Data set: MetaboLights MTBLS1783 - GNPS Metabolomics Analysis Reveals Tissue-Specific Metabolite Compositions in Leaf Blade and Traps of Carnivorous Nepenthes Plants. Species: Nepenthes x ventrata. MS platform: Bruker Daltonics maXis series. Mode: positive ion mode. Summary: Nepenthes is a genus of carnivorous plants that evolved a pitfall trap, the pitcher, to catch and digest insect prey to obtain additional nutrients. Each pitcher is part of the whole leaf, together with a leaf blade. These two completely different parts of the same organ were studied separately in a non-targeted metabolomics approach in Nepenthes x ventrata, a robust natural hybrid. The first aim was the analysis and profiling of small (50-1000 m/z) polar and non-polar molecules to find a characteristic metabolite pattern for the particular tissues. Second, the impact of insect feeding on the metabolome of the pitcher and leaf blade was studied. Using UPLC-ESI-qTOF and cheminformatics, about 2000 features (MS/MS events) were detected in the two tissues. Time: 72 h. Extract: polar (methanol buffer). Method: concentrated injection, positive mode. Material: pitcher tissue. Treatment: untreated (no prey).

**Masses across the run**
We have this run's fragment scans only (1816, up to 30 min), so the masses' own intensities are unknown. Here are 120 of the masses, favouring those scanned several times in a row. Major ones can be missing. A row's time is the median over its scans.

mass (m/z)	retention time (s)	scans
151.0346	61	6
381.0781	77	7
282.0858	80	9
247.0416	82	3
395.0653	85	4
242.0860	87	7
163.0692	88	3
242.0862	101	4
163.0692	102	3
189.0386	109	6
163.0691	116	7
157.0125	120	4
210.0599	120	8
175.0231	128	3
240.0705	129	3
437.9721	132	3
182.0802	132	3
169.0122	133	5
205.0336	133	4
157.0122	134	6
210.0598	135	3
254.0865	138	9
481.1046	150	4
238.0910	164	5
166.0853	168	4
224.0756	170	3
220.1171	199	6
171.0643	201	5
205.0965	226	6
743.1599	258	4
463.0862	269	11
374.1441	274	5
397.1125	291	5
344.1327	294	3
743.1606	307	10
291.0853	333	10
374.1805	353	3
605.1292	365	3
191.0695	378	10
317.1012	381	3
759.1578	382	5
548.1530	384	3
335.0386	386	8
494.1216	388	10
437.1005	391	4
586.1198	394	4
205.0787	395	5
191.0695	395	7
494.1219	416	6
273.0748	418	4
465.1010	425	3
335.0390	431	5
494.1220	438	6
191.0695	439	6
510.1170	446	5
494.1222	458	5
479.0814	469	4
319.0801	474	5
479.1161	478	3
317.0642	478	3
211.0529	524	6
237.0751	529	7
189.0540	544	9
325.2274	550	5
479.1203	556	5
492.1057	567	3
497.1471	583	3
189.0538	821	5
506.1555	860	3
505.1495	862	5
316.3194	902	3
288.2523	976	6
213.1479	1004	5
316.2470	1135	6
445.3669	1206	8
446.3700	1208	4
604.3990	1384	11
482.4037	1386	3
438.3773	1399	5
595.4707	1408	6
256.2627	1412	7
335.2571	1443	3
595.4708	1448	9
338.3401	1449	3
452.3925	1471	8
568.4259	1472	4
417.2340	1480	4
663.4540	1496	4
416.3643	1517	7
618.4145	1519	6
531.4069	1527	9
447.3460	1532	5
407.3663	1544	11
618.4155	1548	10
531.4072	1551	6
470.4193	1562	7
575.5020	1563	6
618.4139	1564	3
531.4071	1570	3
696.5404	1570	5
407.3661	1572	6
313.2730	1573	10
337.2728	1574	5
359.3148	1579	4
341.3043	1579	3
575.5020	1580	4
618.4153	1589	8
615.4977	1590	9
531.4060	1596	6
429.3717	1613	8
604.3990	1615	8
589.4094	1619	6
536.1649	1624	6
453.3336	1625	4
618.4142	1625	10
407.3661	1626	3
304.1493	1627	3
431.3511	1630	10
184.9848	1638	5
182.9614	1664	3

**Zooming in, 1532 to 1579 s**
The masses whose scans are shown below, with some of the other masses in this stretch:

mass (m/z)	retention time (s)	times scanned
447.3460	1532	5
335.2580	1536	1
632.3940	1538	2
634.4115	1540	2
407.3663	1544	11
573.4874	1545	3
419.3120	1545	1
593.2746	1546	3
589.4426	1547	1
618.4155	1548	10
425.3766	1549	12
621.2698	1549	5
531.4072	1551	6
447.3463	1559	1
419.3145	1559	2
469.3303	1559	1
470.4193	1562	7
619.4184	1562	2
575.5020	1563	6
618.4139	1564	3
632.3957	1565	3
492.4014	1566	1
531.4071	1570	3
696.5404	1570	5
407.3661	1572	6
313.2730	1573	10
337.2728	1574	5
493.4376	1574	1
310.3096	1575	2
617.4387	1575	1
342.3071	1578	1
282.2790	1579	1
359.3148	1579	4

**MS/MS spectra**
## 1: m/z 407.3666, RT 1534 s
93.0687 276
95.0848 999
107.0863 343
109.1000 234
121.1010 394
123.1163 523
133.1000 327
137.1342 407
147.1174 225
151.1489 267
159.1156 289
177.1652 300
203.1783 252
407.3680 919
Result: Best ion formula, uncertain: C30H47+.
Assigned peaks:
- 95.0848 C7H11+
- 107.0863 C8H11+
- 121.1010 C9H13+
- 123.1163 C9H15+
- 133.1000 C10H13+
- 147.1174 C11H15+
- 151.1489 C11H19+
- 203.1783 C15H23+
- 407.3680 precursor

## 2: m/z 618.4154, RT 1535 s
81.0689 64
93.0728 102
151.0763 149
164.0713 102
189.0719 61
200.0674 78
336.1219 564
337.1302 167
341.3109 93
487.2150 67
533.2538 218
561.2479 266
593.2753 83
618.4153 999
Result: By mass alone: 81.0689 C6H9+.

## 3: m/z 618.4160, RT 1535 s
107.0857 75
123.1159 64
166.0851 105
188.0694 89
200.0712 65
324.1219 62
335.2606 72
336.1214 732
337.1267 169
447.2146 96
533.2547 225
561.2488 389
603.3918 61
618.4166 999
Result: By mass alone: 123.1159 C9H15+, 107.0857 C8H11+.

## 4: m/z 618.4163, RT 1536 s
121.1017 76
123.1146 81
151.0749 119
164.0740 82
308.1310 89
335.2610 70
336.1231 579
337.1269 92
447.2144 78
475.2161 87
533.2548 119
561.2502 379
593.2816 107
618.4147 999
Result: By mass alone: 121.1017 C9H13+.

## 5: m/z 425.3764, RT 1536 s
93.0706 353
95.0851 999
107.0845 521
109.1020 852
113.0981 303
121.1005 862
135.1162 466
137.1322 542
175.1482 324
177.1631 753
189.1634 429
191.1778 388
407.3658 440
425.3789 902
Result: The ion is C30H49O+. Class: Prenol lipids.
Assigned peaks:
- 93.0706 C7H9+
- 95.0851 C7H11+
- 107.0845 C8H11+
- 121.1005 C9H13+
- 135.1162 C10H15+
- 137.1322 C10H17+
- 175.1482 C13H19+
- 177.1631 C13H21+
- 189.1634 C14H21+
- 407.3658 C30H47+
- 425.3789 precursor
Possible structures (probability):
- Lupenone, C=C(C)C1CCC2(C)CCC3(C)C(CCC4C5(C)CCC(=O)C(C)(C)C5CCC43C)C12 as [M+H]+ (0.07)
- CC1(C)CCC23CCC4(C)C(CCC5C6(C)C=CCC(C)(C)C6CCC54C)C2C1OC3 as [M+H]+ (0.03)
- Betulin, C=C(C)C1CCC2(CO)CCC3(C)C(CCC4C5(C)CCC(O)C(C)(C)C5CCC43C)C12 as [M+H-H2O]+ (0.03)
- not listed (0.87)

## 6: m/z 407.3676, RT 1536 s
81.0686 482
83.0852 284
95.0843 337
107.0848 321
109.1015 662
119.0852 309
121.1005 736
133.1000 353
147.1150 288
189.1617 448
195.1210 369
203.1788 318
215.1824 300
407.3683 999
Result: The ion is C30H47+. This scan alone may not settle the call.

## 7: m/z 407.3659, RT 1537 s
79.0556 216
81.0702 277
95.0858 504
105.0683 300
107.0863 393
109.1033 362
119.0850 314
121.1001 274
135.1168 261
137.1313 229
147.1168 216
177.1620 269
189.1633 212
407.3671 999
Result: The ion is C30H47+.
Assigned peaks:
- 81.0702 C6H9+
- 95.0858 C7H11+
- 107.0863 C8H11+
- 119.0850 C9H11+
- 121.1001 C9H13+
- 135.1168 C10H15+
- 137.1313 C10H17+
- 147.1168 C11H15+
- 189.1633 C14H21+
- 407.3671 precursor

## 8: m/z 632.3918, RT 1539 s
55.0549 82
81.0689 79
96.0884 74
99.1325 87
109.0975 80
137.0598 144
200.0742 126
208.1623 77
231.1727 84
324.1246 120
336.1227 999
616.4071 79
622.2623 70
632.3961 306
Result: By mass alone: 81.0689 C6H9+, 55.0549 C4H7+.

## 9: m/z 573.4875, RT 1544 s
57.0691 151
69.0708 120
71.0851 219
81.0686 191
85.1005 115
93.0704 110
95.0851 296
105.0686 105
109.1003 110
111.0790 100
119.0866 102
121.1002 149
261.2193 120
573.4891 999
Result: Best ion formula, uncertain: C37H65O4+.

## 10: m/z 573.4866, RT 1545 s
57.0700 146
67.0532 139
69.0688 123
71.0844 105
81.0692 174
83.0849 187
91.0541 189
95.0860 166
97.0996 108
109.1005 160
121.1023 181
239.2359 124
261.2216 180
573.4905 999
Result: The ion is C37H65O4+.

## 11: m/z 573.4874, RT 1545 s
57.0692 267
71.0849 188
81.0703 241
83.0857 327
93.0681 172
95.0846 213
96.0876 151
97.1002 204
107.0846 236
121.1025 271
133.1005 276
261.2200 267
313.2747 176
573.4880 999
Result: Best ion formula, uncertain: C37H65O4+.
Assigned peaks:
- 57.0692 C4H9+
- 71.0849 C5H11+
- 81.0703 C6H9+
- 83.0857 C6H11+
- 95.0846 C7H11+
- 97.1002 C7H13+
- 107.0846 C8H11+
- 133.1005 C10H13+
- 261.2200 C18H29O+
- 313.2747 C19H37O3+
- 573.4880 precursor

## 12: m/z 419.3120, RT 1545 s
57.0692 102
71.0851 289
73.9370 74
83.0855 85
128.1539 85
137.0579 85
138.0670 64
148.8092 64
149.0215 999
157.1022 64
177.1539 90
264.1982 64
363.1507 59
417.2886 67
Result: Best ion formula, uncertain: C24H44NaO4+.
Assigned peaks:
- 57.0692 C4H9+
- 71.0851 C5H11+
- 83.0855 C6H11+
- 137.0579 C6H10NaO2+
- 149.0215 C6H6NaO3+

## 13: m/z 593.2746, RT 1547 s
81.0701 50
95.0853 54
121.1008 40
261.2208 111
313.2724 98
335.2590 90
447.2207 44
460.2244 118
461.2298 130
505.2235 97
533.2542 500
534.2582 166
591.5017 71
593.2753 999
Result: Best ion formula, uncertain: C35H37N4O5+. Class: Tetrapyrroles and derivatives.
Assigned peaks:
- 81.0701 C6H9+
- 95.0853 C7H11+
- 121.1008 C9H13+
- 505.2235 C31H29N4O3+
- 533.2542 C33H33N4O3+
- 593.2753 precursor

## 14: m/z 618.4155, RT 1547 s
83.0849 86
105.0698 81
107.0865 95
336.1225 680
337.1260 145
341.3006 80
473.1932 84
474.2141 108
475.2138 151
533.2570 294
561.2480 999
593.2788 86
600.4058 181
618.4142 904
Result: Losses from the precursor: H2O to 600.4058. By mass alone: 105.0698 C8H9+, 83.0849 C6H11+.

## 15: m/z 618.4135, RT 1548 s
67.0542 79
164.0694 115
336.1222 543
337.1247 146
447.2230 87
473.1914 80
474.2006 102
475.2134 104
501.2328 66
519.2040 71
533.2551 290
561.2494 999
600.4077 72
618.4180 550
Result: By mass alone: 67.0542 C5H7+.

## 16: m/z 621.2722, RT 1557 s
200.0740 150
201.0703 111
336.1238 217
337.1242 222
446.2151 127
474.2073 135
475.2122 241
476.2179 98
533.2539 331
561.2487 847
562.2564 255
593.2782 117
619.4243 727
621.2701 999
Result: Losses from the precursor: CO to 593.2782.

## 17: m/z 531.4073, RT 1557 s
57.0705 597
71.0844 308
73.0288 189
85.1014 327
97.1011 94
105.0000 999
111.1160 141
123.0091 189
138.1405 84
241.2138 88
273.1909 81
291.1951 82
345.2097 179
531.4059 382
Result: [M+H]+ of C30H58O5S; probably CCCCCCCCCCCCOC(=O)CCSCCC(=O)OCCCCCCC(O)CCCCC or a near isomer. Class: Carboxylic acids and derivatives.
Assigned peaks:
- 57.0705 C4H9+
- 73.0288 C3H5O2+
- 85.1014 C6H13+
- 97.1011 C7H13+
- 105.0000 C3H5O2S+
- 111.1160 C8H15+
- 291.1951 C18H27O3+
- 345.2097 C18H33O4S+
- 531.4059 precursor

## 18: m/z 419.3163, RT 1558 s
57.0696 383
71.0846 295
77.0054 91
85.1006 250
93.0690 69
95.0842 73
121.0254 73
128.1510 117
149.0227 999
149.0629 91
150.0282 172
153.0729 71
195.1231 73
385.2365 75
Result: Ion C26H43O4+, likely [M+H]+ of C26H42O4; structure open. Class: Benzene and substituted derivatives. This scan alone may not settle the call.
Assigned peaks:
- 57.0696 C4H9+
- 71.0846 C5H11+
- 85.1006 C6H13+
- 93.0690 C7H9+
- 149.0227 C8H5O3+
Possible structures for C26H42O4 [M+H]+ (probability):
- Diisononyl phthalate, CC(C)CCCCCCOC(=O)c1ccccc1C(=O)OCCCCCCC(C)C (0.24)
- Octyl decyl phthalate, CCCCCCCCCCOC(=O)c1ccccc1C(=O)OCCCCCCCC (0.03)
- not listed (0.73)

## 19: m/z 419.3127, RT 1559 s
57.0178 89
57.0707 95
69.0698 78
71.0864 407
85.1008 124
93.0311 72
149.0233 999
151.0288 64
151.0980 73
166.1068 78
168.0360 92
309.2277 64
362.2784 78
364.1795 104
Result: Ion C26H43O4+, likely [M+H]+ of C26H42O4; structure open. Class: Benzene and substituted derivatives. This scan alone may not settle the call.
Assigned peaks:
- 57.0707 C4H9+
- 69.0698 C5H9+
- 71.0864 C5H11+
- 85.1008 C6H13+
- 149.0233 C8H5O3+
Possible structures for C26H42O4 [M+H]+ (probability):
- Diisononyl phthalate, CC(C)CCCCCCOC(=O)c1ccccc1C(=O)OCCCCCCC(C)C (0.24)
- Octyl decyl phthalate, CCCCCCCCCCOC(=O)c1ccccc1C(=O)OCCCCCCCC (0.03)
- not listed (0.73)

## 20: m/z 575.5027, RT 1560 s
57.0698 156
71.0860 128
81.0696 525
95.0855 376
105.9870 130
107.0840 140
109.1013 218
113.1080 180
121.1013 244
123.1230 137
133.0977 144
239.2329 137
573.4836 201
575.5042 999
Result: Best ion formula, uncertain: C37H67O4+. This scan alone may not settle the call.

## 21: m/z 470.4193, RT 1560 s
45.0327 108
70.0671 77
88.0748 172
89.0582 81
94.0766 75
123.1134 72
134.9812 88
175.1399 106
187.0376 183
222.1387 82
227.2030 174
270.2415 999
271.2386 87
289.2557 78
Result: The ion is C28H56NO4+.
Assigned peaks:
- 45.0327 C2H5O+
- 88.0748 C4H10NO+
- 270.2415 C16H32NO2+
Possible structures for C28H55NO4 [M+H]+ (probability):
- 2-[dodecanoyl(2-hydroxyethyl)amino]ethyl dodecanoate, CCCCCCCCCCCC(=O)OCCN(CCO)C(=O)CCCCCCCCCCC (0.14)
- not listed (0.86)

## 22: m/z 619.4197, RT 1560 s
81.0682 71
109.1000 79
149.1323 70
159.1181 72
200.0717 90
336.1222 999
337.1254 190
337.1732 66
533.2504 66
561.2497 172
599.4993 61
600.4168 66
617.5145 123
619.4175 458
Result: By mass alone: 149.1323 C11H17+.

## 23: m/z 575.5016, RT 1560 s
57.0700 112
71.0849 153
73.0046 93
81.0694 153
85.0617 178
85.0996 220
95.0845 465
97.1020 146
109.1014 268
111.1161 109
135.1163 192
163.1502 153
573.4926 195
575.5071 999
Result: By mass alone: 135.1163 C10H15+, 111.1161 C8H15+, 109.1014 C8H13+, 95.0845 C7H11+, 81.0694 C6H9+, 71.0849 C5H11+, 57.0700 C4H9+.

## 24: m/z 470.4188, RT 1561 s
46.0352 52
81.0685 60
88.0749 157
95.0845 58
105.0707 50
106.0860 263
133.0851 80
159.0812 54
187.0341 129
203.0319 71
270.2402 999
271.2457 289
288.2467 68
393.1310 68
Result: The ion is C28H56NO4+. This scan alone may not settle the call.

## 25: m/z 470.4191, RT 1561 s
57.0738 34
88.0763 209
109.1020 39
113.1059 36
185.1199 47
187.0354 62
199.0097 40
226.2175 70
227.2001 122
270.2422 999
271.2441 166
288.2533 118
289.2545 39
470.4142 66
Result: [M+H]+ of C28H55NO4; a weak lead is 2-[dodecanoyl(2-hydroxyethyl)amino]ethyl dodecanoate, CCCCCCCCCCCC(=O)OCCN(CCO)C(=O)CCCCCCCCCCC or something close to it. Class: Fatty Acyls.
Assigned peaks:
- 88.0763 C4H10NO+
- 226.2175 C14H28NO+
- 227.2001 C14H27O2+
- 270.2422 C16H32NO2+
- 288.2533 C16H34NO3+
- 470.4142 precursor

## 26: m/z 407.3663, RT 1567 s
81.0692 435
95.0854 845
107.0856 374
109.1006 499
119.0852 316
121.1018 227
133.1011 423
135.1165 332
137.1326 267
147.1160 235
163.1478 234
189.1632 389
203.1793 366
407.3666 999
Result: The ion is C30H47+.
Assigned peaks:
- 81.0692 C6H9+
- 95.0854 C7H11+
- 107.0856 C8H11+
- 109.1006 C8H13+
- 119.0852 C9H11+
- 121.1018 C9H13+
- 133.1011 C10H13+
- 135.1165 C10H15+
- 137.1326 C10H17+
- 147.1160 C11H15+
- 163.1478 C12H19+
- 189.1632 C14H21+
- 203.1793 C15H23+
- 407.3666 precursor

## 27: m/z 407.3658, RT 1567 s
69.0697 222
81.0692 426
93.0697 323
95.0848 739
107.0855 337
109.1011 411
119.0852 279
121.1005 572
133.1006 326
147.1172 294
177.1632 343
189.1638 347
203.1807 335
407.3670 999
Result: The ion is C30H47+.
Assigned peaks:
- 69.0697 C5H9+
- 81.0692 C6H9+
- 93.0697 C7H9+
- 95.0848 C7H11+
- 107.0855 C8H11+
- 109.1011 C8H13+
- 119.0852 C9H11+
- 121.1005 C9H13+
- 133.1006 C10H13+
- 147.1172 C11H15+
- 177.1632 C13H21+
- 189.1638 C14H21+
- 407.3670 precursor

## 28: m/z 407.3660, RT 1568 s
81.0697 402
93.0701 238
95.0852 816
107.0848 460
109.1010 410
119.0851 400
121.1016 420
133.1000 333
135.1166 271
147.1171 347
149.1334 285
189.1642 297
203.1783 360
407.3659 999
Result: The ion is C30H47+.
Assigned peaks:
- 81.0697 C6H9+
- 93.0701 C7H9+
- 95.0852 C7H11+
- 107.0848 C8H11+
- 109.1010 C8H13+
- 119.0851 C9H11+
- 121.1016 C9H13+
- 135.1166 C10H15+
- 147.1171 C11H15+
- 189.1642 C14H21+
- 203.1783 C15H23+
- 407.3659 precursor

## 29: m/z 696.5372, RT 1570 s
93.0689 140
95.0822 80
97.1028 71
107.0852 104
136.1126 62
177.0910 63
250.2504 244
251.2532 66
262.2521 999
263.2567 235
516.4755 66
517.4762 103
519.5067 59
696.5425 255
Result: Ion C40H74NO8+, likely [M+H]+ of C40H73NO8; structure open. Class: Sphingolipids.
Assigned peaks:
- 93.0689 C7H9+
- 107.0852 C8H11+
- 136.1126 C9H14N+
- 177.0910 C11H13O2+
- 262.2521 C18H32N+
- 516.4755 C34H62NO2+
- 517.4762 C38H61+
- 696.5425 precursor

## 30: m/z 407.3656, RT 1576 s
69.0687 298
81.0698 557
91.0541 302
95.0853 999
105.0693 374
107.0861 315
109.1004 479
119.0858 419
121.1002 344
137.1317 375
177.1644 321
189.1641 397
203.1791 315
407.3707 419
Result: The ion is C30H47+.
Assigned peaks:
- 81.0698 C6H9+
- 91.0541 C7H7+
- 95.0853 C7H11+
- 105.0693 C8H9+
- 107.0861 C8H11+
- 109.1004 C8H13+
- 119.0858 C9H11+
- 121.1002 C9H13+
- 137.1317 C10H17+
- 177.1644 C13H21+
- 189.1641 C14H21+
- 203.1791 C15H23+
- 407.3707 precursor

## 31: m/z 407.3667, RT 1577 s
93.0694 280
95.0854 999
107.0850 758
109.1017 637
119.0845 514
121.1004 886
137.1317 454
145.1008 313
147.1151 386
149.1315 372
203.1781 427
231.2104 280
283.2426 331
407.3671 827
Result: The ion is C30H47+.
Assigned peaks:
- 93.0694 C7H9+
- 95.0854 C7H11+
- 107.0850 C8H11+
- 109.1017 C8H13+
- 119.0845 C9H11+
- 121.1004 C9H13+
- 137.1317 C10H17+
- 145.1008 C11H13+
- 149.1315 C11H17+
- 203.1781 C15H23+
- 231.2104 C17H27+
- 283.2426 C21H31+
- 407.3671 precursor

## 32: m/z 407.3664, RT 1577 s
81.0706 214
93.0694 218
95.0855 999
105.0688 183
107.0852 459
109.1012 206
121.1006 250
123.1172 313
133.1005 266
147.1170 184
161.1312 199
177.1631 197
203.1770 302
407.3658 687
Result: The ion is C30H47+.
Assigned peaks:
- 81.0706 C6H9+
- 93.0694 C7H9+
- 95.0855 C7H11+
- 105.0688 C8H9+
- 107.0852 C8H11+
- 109.1012 C8H13+
- 121.1006 C9H13+
- 123.1172 C9H15+
- 133.1005 C10H13+
- 147.1170 C11H15+
- 177.1631 C13H21+
- 407.3658 precursor

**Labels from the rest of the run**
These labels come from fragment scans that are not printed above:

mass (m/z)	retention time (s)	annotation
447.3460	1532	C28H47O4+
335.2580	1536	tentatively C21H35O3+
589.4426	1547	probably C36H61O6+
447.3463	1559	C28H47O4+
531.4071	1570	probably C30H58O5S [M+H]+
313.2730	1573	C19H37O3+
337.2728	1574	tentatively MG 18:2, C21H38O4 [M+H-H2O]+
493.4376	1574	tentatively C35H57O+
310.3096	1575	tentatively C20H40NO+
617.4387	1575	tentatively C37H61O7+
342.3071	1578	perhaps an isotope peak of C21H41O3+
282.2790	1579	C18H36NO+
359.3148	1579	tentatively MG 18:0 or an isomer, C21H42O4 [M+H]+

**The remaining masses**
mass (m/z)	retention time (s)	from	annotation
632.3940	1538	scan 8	unassigned
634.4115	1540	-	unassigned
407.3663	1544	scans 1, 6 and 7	tentatively C30H47+
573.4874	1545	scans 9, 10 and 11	tentatively C37H65O4+
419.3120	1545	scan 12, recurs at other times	tentatively C24H44NaO4+ (perhaps background, or a peak's tail)
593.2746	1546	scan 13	tentatively C35H37N4O5+
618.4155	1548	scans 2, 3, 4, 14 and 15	unassigned
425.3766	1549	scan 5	C30H49O+
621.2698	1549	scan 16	unassigned
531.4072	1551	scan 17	likely CCCCCCCCCCCCOC(=O)CCSCCC(=O)OCCCCCCC(O)CCCCC or an isomer, C30H58O5S [M+H]+, usually a lab contaminant
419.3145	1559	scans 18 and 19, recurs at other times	probably C26H42O4 [M+H]+ (perhaps background, or a peak's tail)
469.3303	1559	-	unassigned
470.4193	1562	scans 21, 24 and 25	tentatively 2-[dodecanoyl(2-hydroxyethyl)amino]ethyl dodecanoate or an isomer, C28H55NO4 [M+H]+, usually a lab contaminant
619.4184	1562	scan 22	unassigned
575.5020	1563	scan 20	tentatively C37H67O4+
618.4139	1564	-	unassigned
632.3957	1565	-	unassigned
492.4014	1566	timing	probably [M+Na]+ of the molecule that gives 470.4193 (C28H55NO4), usually a lab contaminant
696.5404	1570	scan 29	probably C40H73NO8 [M+H]+
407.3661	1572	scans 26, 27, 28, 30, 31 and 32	C30H47+

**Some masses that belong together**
- At 1562 s, 2 masses probably come from one molecule, tentatively 2-[dodecanoyl(2-hydroxyethyl)amino]ethyl dodecanoate or an isomer (C28H55NO4), usually a lab contaminant: 470.4193 [M+H]+ and 492.4014 [M+Na]+.